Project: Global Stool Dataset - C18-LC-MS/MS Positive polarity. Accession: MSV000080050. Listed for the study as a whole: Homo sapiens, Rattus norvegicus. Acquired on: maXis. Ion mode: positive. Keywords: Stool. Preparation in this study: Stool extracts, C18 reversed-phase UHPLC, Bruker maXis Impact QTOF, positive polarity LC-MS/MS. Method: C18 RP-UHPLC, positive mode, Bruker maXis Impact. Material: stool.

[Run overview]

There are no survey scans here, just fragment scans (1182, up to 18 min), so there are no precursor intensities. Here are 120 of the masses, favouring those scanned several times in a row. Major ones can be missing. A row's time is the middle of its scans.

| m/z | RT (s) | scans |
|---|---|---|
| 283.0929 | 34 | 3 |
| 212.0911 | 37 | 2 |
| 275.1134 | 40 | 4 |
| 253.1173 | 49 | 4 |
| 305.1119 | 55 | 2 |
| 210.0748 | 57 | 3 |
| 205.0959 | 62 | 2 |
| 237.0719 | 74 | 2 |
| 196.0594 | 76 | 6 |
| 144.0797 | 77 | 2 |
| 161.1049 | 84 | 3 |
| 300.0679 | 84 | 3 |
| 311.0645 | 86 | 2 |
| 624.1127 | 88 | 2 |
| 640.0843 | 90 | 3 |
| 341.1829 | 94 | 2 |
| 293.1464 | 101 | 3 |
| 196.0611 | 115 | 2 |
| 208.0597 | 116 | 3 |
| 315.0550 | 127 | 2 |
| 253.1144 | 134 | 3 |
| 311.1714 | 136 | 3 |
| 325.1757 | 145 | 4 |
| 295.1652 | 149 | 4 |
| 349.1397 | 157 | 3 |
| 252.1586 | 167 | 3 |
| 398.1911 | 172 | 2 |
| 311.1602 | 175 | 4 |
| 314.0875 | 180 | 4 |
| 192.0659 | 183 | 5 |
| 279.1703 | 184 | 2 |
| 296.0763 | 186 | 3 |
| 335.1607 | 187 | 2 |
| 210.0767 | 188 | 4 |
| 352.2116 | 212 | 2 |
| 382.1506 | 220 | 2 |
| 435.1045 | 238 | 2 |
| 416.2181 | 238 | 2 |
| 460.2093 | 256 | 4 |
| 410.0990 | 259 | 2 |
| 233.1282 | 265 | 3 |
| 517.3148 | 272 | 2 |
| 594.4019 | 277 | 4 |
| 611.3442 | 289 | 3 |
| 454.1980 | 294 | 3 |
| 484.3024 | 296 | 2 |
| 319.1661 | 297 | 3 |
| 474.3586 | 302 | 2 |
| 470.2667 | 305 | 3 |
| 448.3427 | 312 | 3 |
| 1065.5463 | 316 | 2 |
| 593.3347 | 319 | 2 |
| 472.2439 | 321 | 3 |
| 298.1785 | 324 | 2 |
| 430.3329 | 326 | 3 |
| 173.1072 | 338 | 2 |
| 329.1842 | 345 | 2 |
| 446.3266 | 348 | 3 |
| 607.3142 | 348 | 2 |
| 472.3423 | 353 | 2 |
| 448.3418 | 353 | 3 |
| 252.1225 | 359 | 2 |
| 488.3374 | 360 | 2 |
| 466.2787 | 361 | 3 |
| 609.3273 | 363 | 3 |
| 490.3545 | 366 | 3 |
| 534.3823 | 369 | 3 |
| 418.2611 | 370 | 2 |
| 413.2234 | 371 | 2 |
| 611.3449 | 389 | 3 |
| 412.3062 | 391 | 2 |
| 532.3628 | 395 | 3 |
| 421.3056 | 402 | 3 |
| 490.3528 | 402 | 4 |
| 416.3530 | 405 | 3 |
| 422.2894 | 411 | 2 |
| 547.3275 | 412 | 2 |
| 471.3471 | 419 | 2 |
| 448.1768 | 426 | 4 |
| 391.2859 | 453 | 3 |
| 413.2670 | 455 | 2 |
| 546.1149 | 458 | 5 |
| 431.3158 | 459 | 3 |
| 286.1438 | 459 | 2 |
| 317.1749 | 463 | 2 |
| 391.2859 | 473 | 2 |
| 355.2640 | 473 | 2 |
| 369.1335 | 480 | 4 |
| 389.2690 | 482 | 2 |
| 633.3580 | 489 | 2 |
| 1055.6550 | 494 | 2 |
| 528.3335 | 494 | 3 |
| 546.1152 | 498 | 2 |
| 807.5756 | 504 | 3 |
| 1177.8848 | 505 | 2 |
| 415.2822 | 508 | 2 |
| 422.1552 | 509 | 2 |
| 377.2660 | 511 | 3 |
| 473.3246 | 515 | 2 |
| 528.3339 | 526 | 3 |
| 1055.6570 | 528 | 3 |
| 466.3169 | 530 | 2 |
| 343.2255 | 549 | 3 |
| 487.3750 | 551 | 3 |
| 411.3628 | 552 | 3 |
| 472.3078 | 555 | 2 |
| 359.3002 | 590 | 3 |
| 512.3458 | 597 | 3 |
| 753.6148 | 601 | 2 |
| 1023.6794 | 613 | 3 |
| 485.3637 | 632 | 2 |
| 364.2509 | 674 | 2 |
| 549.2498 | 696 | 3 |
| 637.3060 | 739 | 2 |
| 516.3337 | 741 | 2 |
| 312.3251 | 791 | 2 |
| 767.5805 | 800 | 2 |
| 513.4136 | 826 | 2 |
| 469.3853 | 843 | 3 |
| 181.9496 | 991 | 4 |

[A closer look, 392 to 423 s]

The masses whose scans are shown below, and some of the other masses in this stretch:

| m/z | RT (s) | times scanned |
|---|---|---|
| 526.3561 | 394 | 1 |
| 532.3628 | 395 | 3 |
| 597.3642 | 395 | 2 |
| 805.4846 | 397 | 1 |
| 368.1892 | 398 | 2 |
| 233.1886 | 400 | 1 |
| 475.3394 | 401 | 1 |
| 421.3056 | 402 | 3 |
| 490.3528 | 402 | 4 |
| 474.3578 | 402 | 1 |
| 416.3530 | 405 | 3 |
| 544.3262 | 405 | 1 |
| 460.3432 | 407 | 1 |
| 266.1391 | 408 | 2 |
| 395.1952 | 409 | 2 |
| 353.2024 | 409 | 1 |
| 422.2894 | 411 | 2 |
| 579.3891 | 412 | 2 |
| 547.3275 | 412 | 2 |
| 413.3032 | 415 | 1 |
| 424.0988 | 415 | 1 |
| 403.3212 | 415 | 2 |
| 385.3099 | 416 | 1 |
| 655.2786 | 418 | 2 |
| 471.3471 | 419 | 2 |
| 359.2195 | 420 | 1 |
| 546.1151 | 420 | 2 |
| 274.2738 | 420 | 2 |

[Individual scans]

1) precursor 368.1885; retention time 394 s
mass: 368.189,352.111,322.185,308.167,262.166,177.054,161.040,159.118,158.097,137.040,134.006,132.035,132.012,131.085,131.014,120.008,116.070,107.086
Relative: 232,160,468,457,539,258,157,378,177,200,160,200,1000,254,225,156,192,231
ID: Tentative composition C19H30NO4S+.
Fragment ions: 107.086 C8H11+; 116.070 C5H10NO2+; 131.085 C10H11+; 132.012 C4H6NO2S+; 134.006 C7H4NS+; 158.097 C11H12N+; 161.040 C10H9S+; 177.054 C10H9O3+; 308.167 C17H26NO2S+ loss of C2H4O2; 322.185 C18H28NO2S+ loss of CH2O2; 368.189 C19H30NO4S+ (precursor)

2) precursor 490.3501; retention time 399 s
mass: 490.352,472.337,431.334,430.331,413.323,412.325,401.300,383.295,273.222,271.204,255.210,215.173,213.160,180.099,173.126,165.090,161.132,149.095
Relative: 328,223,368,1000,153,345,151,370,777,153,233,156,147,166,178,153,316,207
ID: C29H48NO5+; most likely C29H47NO5 as [M+H]+. No structure assigned.
Possible structures for C29H47NO5 [M+H]+ (probability): CC(=O)OC1CC(CO)CNC12OC1CC3C4CCC5CC(O)CCC5(C)C4CCC3(C)C1C2C (in silico) (0.15); CC(=O)OC1CCC2(C)C(CCC3C2CCC2(C)C3CC3OC4(NCC(CO)CC4O)C(C)C32)C1 (in silico) (0.03); something else (0.82)
Fragment ions: 149.095 C10H13O+; 161.132 C12H17+; 165.090 C10H13O2+; 255.210 C19H27+; 271.204 C19H27O+; 273.222 C19H29O+; 383.295 C26H39O2+; 413.323 C24H45O5+ loss of C5H3N; 430.331 C27H44NO3+ loss of C2H4O2; 490.352 C29H48NO5+ (precursor)

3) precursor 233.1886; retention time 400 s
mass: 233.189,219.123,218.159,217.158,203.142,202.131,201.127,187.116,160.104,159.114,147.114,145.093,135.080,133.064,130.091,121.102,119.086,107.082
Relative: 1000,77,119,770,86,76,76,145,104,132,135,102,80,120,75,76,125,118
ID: Tentative composition C16H25O+. This scan alone may not settle the call.
Possible structures for C16H24O [M+H]+ (probability): 1-(2,6,6-Trimethyl-2-cyclohexen-1-yl)-1,6-heptadien-3-one, C=CCCC(=O)C=CC1C(C)=CCCC1(C)C (0.26); something else (0.74)
Fragment ions: 119.086 C9H11+; 121.102 C9H13+; 133.064 C9H9O+; 135.080 C9H11O+ loss of C7H14; 203.142 C14H19O+ loss of C2H6; 217.158 C15H21O+ loss of CH4; 233.189 C16H25O+ (precursor)

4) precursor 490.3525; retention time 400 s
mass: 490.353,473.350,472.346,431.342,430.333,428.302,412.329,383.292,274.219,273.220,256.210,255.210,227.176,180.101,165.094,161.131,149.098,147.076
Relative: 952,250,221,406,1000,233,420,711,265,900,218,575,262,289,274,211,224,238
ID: Composition C29H48NO5+; not identified further.
Fragment ions: 180.101 C10H14NO2+; 255.210 C19H27+; 273.220 C19H29O+; 383.292 C26H39O2+; 430.333 C27H44NO3+ loss of C2H4O2; 490.353 C29H48NO5+ (precursor)

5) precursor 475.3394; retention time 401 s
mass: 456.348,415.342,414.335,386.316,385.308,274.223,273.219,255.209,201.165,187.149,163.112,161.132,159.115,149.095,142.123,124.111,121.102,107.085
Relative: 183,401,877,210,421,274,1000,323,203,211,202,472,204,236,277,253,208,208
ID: Tentative composition C29H47O5+. This scan alone may not settle the call.
Fragment ions: 107.085 C8H11+; 121.102 C9H13+; 149.095 C10H13O+; 161.132 C12H17+; 163.112 C11H15O+; 201.165 C15H21+; 255.209 C19H27+; 273.219 C19H29O+; 385.308 C26H41O2+ loss of C3H6O3

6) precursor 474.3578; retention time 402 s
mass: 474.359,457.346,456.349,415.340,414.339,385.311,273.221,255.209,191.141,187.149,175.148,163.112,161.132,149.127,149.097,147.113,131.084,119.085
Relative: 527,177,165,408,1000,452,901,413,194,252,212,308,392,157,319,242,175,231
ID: Composition C29H48NO4+; not identified further.
Fragment ions: 119.085 C9H11+; 161.132 C12H17+; 163.112 C11H15O+; 175.148 C13H19+; 191.141 C13H19O+; 255.209 C19H27+; 273.221 C19H29O+; 385.311 C26H41O2+ loss of C3H7NO2; 414.339 C27H44NO2+ loss of C2H4O2; 456.349 C29H46NO3+ loss of H2O; 474.359 C29H48NO4+ (precursor)

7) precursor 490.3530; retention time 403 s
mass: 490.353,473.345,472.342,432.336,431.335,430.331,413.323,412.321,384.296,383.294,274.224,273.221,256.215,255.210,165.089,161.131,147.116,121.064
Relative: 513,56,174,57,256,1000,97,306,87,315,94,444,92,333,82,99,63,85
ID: C29H48NO5+; most likely C29H47NO5 as [M+H]+. No structure assigned.
Possible structures for C29H47NO5 [M+H]+ (probability): CC(=O)OC1CC(CO)CNC12OC1CC3C4CCC5CC(O)CCC5(C)C4CCC3(C)C1C2C (in silico) (0.15); CC(=O)OC1CCC2(C)C(CCC3C2CCC2(C)C3CC3OC4(NCC(CO)CC4O)C(C)C32)C1 (in silico) (0.03); something else (0.82)
Fragment ions: 121.064 C8H9O+; 147.116 C11H15+; 161.131 C12H17+; 255.210 C19H27+; 273.221 C19H29O+; 383.294 C26H39O2+; 412.321 C27H42NO2+ loss of C2H6O3; 430.331 C27H44NO3+ loss of C2H4O2; 472.342 C29H46NO4+ loss of H2O; 490.353 C29H48NO5+ (precursor)

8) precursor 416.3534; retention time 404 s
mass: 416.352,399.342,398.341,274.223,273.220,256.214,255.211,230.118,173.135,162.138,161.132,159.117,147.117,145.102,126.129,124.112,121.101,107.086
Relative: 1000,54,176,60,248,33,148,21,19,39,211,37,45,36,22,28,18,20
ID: C27H45NO2, [M+H]+: Tomatidine or an isomer (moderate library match). CC1CCC2(NC1)OC1CC3C4CCC5CC(O)CCC5(C)C4CCC3(C)C1C2C.
Fragment ions: 107.086 C8H11+; 124.112 C8H14N+; 145.102 C11H13+; 147.117 C11H15+; 159.117 C12H15+; 161.132 C12H17+; 255.211 C19H27+; 273.220 C19H29O+; 398.341 C27H44NO+ loss of H2O; 416.352 C27H46NO2+ (precursor)

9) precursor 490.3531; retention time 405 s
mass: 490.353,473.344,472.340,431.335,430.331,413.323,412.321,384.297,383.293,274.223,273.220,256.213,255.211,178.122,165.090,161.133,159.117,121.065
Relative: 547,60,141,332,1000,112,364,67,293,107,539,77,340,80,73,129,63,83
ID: C29H48NO5+; most likely C29H47NO5 as [M+H]+. No structure assigned. Class: Steroids and steroid derivatives.
Possible structures for C29H47NO5 [M+H]+ (probability): CC(=O)OC1CC(CO)CNC12OC1CC3C4CCC5CC(O)CCC5(C)C4CCC3(C)C1C2C (in silico) (0.15); CC(=O)OC1CCC2(C)C(CCC3C2CCC2(C)C3CC3OC4(NCC(CO)CC4O)C(C)C32)C1 (in silico) (0.03); something else (0.82)
Fragment ions: 121.065 C8H9O+; 159.117 C12H15+; 161.133 C12H17+; 165.090 C10H13O2+; 178.122 C11H16NO+; 255.211 C19H27+; 273.220 C19H29O+; 383.293 C26H39O2+; 412.321 C27H42NO2+ loss of C2H6O3; 430.331 C27H44NO3+ loss of C2H4O2; 472.340 C29H46NO4+ loss of H2O; 490.353 C29H48NO5+ (precursor)

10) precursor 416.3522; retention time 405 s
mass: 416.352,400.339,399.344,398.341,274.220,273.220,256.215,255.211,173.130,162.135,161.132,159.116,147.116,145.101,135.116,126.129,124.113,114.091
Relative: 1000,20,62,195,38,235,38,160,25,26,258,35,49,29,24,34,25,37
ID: [M+H]+ of C27H45NO2. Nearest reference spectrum Tomatidine, CC1CCC2(NC1)OC1CC3C4CCC5CC(O)CCC5(C)C4CCC3(C)C1C2C; the fit is partial, so an isomer is as likely.
Fragment ions: 114.091 C6H12NO+; 124.113 C8H14N+; 135.116 C10H15+; 145.101 C11H13+; 147.116 C11H15+; 159.116 C12H15+; 161.132 C12H17+; 255.211 C19H27+; 273.220 C19H29O+; 398.341 C27H44NO+ loss of H2O; 416.352 C27H46NO2+ (precursor)

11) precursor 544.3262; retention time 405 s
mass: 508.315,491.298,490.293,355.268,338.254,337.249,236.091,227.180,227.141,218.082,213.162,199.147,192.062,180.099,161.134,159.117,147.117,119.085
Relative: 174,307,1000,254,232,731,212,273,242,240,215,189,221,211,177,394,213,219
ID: C31H46NO7+; most likely C31H45NO7 as [M+H]+. No structure assigned. Class: Steroids and steroid derivatives.
Possible structures for C31H45NO7 [M+H]+ (probability): CC(CCC(=O)Nc1ccc(O)c(C(=O)O)c1)C1CCC2C3C(O)CC4CC(O)CCC4(C)C3CC(O)C12C (in silico) (0.19); something else (0.81)
Fragment ions: 119.085 C9H11+; 147.117 C11H15+; 159.117 C12H15+; 199.147 C15H19+; 213.162 C16H21+; 218.082 C12H12NO3+; 227.141 C16H19O+; 227.180 C17H23+; 236.091 C12H14NO4+; 337.249 C24H33O+; 490.293 C31H40NO4+ loss of 3 H2O

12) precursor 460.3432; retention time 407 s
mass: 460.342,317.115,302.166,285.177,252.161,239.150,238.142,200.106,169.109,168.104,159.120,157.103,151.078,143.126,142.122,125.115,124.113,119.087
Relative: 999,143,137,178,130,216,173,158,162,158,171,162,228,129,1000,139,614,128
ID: Low-mass fragments fit 124.113 C8H14N+. Candidate ion formulas, none certain: C25H50NO4S+ 0.14. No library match.

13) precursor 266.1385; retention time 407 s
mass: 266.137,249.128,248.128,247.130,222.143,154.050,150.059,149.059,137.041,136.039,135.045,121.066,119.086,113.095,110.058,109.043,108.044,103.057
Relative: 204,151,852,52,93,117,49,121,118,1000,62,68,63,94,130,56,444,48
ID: Composition C14H20NO4+; not identified further.
Fragment ions: 108.044 C6H6NO+; 113.095 C7H13O+; 119.086 C9H11+; 136.039 C7H6NO2+; 149.059 C9H9O2+; 154.050 C7H8NO3+; 248.128 C14H18NO3+ loss of H2O; 266.137 C14H20NO4+ (precursor)

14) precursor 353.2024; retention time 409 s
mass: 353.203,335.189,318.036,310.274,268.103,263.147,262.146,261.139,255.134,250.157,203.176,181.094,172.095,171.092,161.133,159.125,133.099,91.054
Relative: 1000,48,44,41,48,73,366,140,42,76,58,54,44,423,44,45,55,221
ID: Neutral losses: H2O to 335.189. Low-mass fragments fit 161.133 C12H17+, 91.054 C7H7+. Formula: undetermined. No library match.

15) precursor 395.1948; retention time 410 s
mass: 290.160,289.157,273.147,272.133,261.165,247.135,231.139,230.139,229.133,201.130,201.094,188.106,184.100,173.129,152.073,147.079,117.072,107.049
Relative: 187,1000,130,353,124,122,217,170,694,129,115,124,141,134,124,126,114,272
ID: Tentative composition C23H27N2O4+. This scan alone may not settle the call.
Fragment ions: 107.049 C7H7O+; 173.129 C8H17N2O2+; 188.106 C12H14NO+; 229.133 C14H17N2O+; 230.139 C11H20NO4+; 261.165 C20H21+; 273.147 C17H21O3+; 289.157 C21H21O+

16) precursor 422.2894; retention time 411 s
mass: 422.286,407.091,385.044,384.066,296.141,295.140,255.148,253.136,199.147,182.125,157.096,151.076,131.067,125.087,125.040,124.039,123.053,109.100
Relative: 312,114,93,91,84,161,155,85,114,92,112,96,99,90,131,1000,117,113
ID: Tentative composition C24H40NO5+. This scan alone may not settle the call.
Fragment ions: 109.100 C8H13+; 124.039 C6H6NO2+; 151.076 C9H11O2+; 199.147 C15H19+; 422.286 C24H40NO5+ (precursor)

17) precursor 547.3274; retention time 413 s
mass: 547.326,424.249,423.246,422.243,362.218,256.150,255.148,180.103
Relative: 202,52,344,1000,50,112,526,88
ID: C32H43N4O4+; most likely C32H42N4O4 as [M+H]+. No structure assigned. Class: Tetrapyrroles and derivatives.
Fragment ions: 180.103 C10H14NO2+; 255.148 C16H19N2O+; 422.243 C25H32N3O3+; 547.326 C32H43N4O4+ (precursor)

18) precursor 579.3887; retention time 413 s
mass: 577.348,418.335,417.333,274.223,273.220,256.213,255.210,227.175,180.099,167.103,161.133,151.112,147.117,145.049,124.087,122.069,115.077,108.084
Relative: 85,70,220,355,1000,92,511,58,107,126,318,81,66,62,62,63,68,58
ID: Tentatively Timosaponin a1, CC1CCC2(OC1)OC1CC3C4CCC5CC(OC6OC(CO)C(O)C(O)C6O)CCC5(C)C4CCC3(C)C1C2C or a related isomer (C33H54O8, [M+H]+).
Possible structures (probability): Timosaponin a1, CC1CCC2(OC1)OC1CC3C4CCC5CC(OC6OC(CO)C(O)C(O)C6O)CCC5(C)C4CCC3(C)C1C2C as [M+H]+ (0.14); Asparagoside B, CC(CCC1(O)OC2CC3C4CCC5CC(O)CCC5(C)C4CCC3(C)C2C1C)COC1OC(CO)C(O)C(O)C1O as [M+H-H2O]+ (0.07); something else (0.79)
Fragment ions: 145.049 C6H9O4+; 147.117 C11H15+; 151.112 C10H15O+; 161.133 C12H17+; 255.210 C19H27+; 273.220 C19H29O+; 417.333 C27H45O3+

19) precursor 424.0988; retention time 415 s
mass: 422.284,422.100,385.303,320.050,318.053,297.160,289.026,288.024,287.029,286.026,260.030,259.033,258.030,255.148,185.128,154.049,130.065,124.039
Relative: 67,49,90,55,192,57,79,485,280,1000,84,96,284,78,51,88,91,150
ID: Low-mass fragments fit 130.065 C9H8N+. Candidate ion formulas, none certain: C18H22N3O5S2+ 0.22. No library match.

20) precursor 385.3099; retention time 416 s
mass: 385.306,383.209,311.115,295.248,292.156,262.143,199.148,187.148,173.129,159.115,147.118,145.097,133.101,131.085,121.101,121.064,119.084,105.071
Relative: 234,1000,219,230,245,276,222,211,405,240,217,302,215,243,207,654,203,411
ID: Tentative composition C26H41O2+. Some main peaks are unassigned, so the spectrum may be mixed.

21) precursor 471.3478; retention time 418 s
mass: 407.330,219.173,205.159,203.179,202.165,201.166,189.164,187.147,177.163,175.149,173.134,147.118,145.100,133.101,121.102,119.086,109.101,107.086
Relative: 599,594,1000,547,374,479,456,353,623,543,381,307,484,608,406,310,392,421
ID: Composition C30H47O4+; not identified further.
Fragment ions: 107.086 C8H11+; 109.101 C8H13+; 119.086 C9H11+; 121.102 C9H13+; 133.101 C10H13+; 145.100 C11H13+; 175.149 C13H19+; 177.163 C13H21+; 187.147 C14H19+; 189.164 C14H21+; 203.179 C15H23+; 205.159 C14H21O+; 219.173 C15H23O+; 407.330 C29H43O+ loss of CH2O2 + H2O

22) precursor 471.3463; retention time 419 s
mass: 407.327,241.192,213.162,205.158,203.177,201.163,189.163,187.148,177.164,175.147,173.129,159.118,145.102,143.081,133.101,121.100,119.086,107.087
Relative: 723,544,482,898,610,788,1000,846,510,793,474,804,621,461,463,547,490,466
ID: C30H47O4+; most likely C30H46O4 as [M+H]+. No structure assigned. Class: Prenol lipids.
Possible structures for C30H46O4 [M+H]+ (probability): C=C(C)C1CCC2(C(=O)O)CCC3(C)C(CCC4C5(C)CCC(=O)C(C)(C)C5C(O)CC43C)C12 (0.22); Gypsogenin, CC1(C)CCC2(C(=O)O)CCC3(C)C(=CCC4C5(C)CCC(O)C(C)(C=O)C5CCC43C)C2C1 (0.13); Virgatic acid, CC1(C)CCC2(C(=O)O)CCC3(C)C(=CCC4C5(C)C(=O)CC(O)C(C)(C)C5CCC43C)C2C1 (0.07); 3-Oxopomolic acid, CC1CCC2(C(=O)O)CCC3(C)C(=CCC4C5(C)CCC(=O)C(C)(C)C5CCC43C)C2C1(C)O (0.04); Lantanolic acid, CC1(C)CCC2(C(=O)O)CCC3(C)C(=CCC4C56CCC(O)(OC5)C(C)(C)C6CCC43C)C2C1 (0.04); something else (0.50)
Fragment ions: 119.086 C9H11+; 121.100 C9H13+; 133.101 C10H13+; 175.147 C13H19+; 177.164 C13H21+; 187.148 C14H19+; 189.163 C14H21+; 201.163 C15H21+; 203.177 C15H23+; 205.158 C14H21O+; 213.162 C16H21+; 407.327 C29H43O+ loss of CH2O2 + H2O

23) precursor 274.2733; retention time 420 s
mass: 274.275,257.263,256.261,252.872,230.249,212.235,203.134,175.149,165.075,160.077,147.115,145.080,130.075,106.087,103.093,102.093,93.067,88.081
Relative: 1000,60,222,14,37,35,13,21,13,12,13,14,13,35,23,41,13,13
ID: C16H36NO2+; most likely C16H35NO2 as [M+H]+. No structure assigned.
Possible structures for C16H32O2 [M+NH4]+ (probability): Palmitic acid, CCCCCCCCCCCCCCCC(=O)O (0.10); something else (0.90)
Fragment ions: 106.087 C4H12NO2+; 230.249 C14H32NO+ loss of C2H4O; 256.261 C16H34NO+ loss of H2O; 274.275 C16H36NO2+ (precursor)

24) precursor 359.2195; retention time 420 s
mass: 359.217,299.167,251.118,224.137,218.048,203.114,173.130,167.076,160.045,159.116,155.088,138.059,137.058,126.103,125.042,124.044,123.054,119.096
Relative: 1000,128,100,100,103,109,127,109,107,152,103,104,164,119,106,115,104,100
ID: Composition C20H32NaO4+; not identified further. This scan alone may not settle the call.

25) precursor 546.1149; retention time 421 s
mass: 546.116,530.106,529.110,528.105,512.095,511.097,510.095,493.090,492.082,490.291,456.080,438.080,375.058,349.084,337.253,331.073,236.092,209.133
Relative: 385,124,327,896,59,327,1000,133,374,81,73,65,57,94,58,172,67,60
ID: C27H20N3O10+; most likely C27H19N3O10 as [M+H]+. No structure assigned.
Possible structures for C27H19N3O10 [M+H]+ (probability): O=C(O)c1cc(N=C2C=C(Nc3ccc(O)c(C(=O)O)c3)C(=Nc3ccc(O)c(C(=O)O)c3)C=C2O)ccc1O (0.13); something else (0.87)
Fragment ions: 375.058 C20H11N2O6+; 438.080 C22H16NO9+; 456.080 C24H14N3O7+ loss of C3H6O3; 492.082 C27H14N3O7+ loss of 3 H2O; 510.095 C27H16N3O8+ loss of 2 H2O; 528.105 C27H18N3O9+ loss of H2O; 546.116 C27H20N3O10+ (precursor)

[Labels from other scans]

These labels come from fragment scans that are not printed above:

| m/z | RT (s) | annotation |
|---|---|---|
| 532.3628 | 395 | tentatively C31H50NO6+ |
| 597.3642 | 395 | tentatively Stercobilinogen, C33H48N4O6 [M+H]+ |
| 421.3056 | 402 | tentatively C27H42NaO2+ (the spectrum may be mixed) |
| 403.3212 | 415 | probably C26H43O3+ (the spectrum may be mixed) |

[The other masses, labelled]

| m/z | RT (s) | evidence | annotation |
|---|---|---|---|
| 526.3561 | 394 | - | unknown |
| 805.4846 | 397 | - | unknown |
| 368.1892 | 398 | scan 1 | tentatively C19H30NO4S+ |
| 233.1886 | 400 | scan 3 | tentatively C16H25O+ |
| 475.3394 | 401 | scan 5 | tentatively C29H47O5+ |
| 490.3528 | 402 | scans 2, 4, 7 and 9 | probably C29H47NO5 [M+H]+ |
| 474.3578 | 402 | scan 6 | C29H48NO4+ |
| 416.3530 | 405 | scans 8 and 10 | tentatively Tomatidine or an isomer, C27H45NO2 [M+H]+ |
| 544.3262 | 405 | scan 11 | probably C31H45NO7 [M+H]+ |
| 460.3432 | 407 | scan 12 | unknown |
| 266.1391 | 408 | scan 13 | C14H20NO4+ |
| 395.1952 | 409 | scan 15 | tentatively C23H27N2O4+ |
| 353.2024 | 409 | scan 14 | unknown |
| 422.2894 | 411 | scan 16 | tentatively C24H40NO5+ |
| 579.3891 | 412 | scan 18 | tentatively Timosaponin a1 or an isomer, C33H54O8 [M+H]+ |
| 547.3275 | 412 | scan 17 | probably C32H42N4O4 [M+H]+ |
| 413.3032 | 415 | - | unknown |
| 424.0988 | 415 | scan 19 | unknown |
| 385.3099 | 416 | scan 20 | tentatively C26H41O2+ (the spectrum may be mixed) |
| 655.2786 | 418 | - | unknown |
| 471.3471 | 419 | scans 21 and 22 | probably C30H46O4 [M+H]+ |
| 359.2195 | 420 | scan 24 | probably C20H32NaO4+ |
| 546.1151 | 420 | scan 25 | probably C27H19N3O10 [M+H]+ |
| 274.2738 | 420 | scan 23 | probably C16H35NO2 [M+H]+ |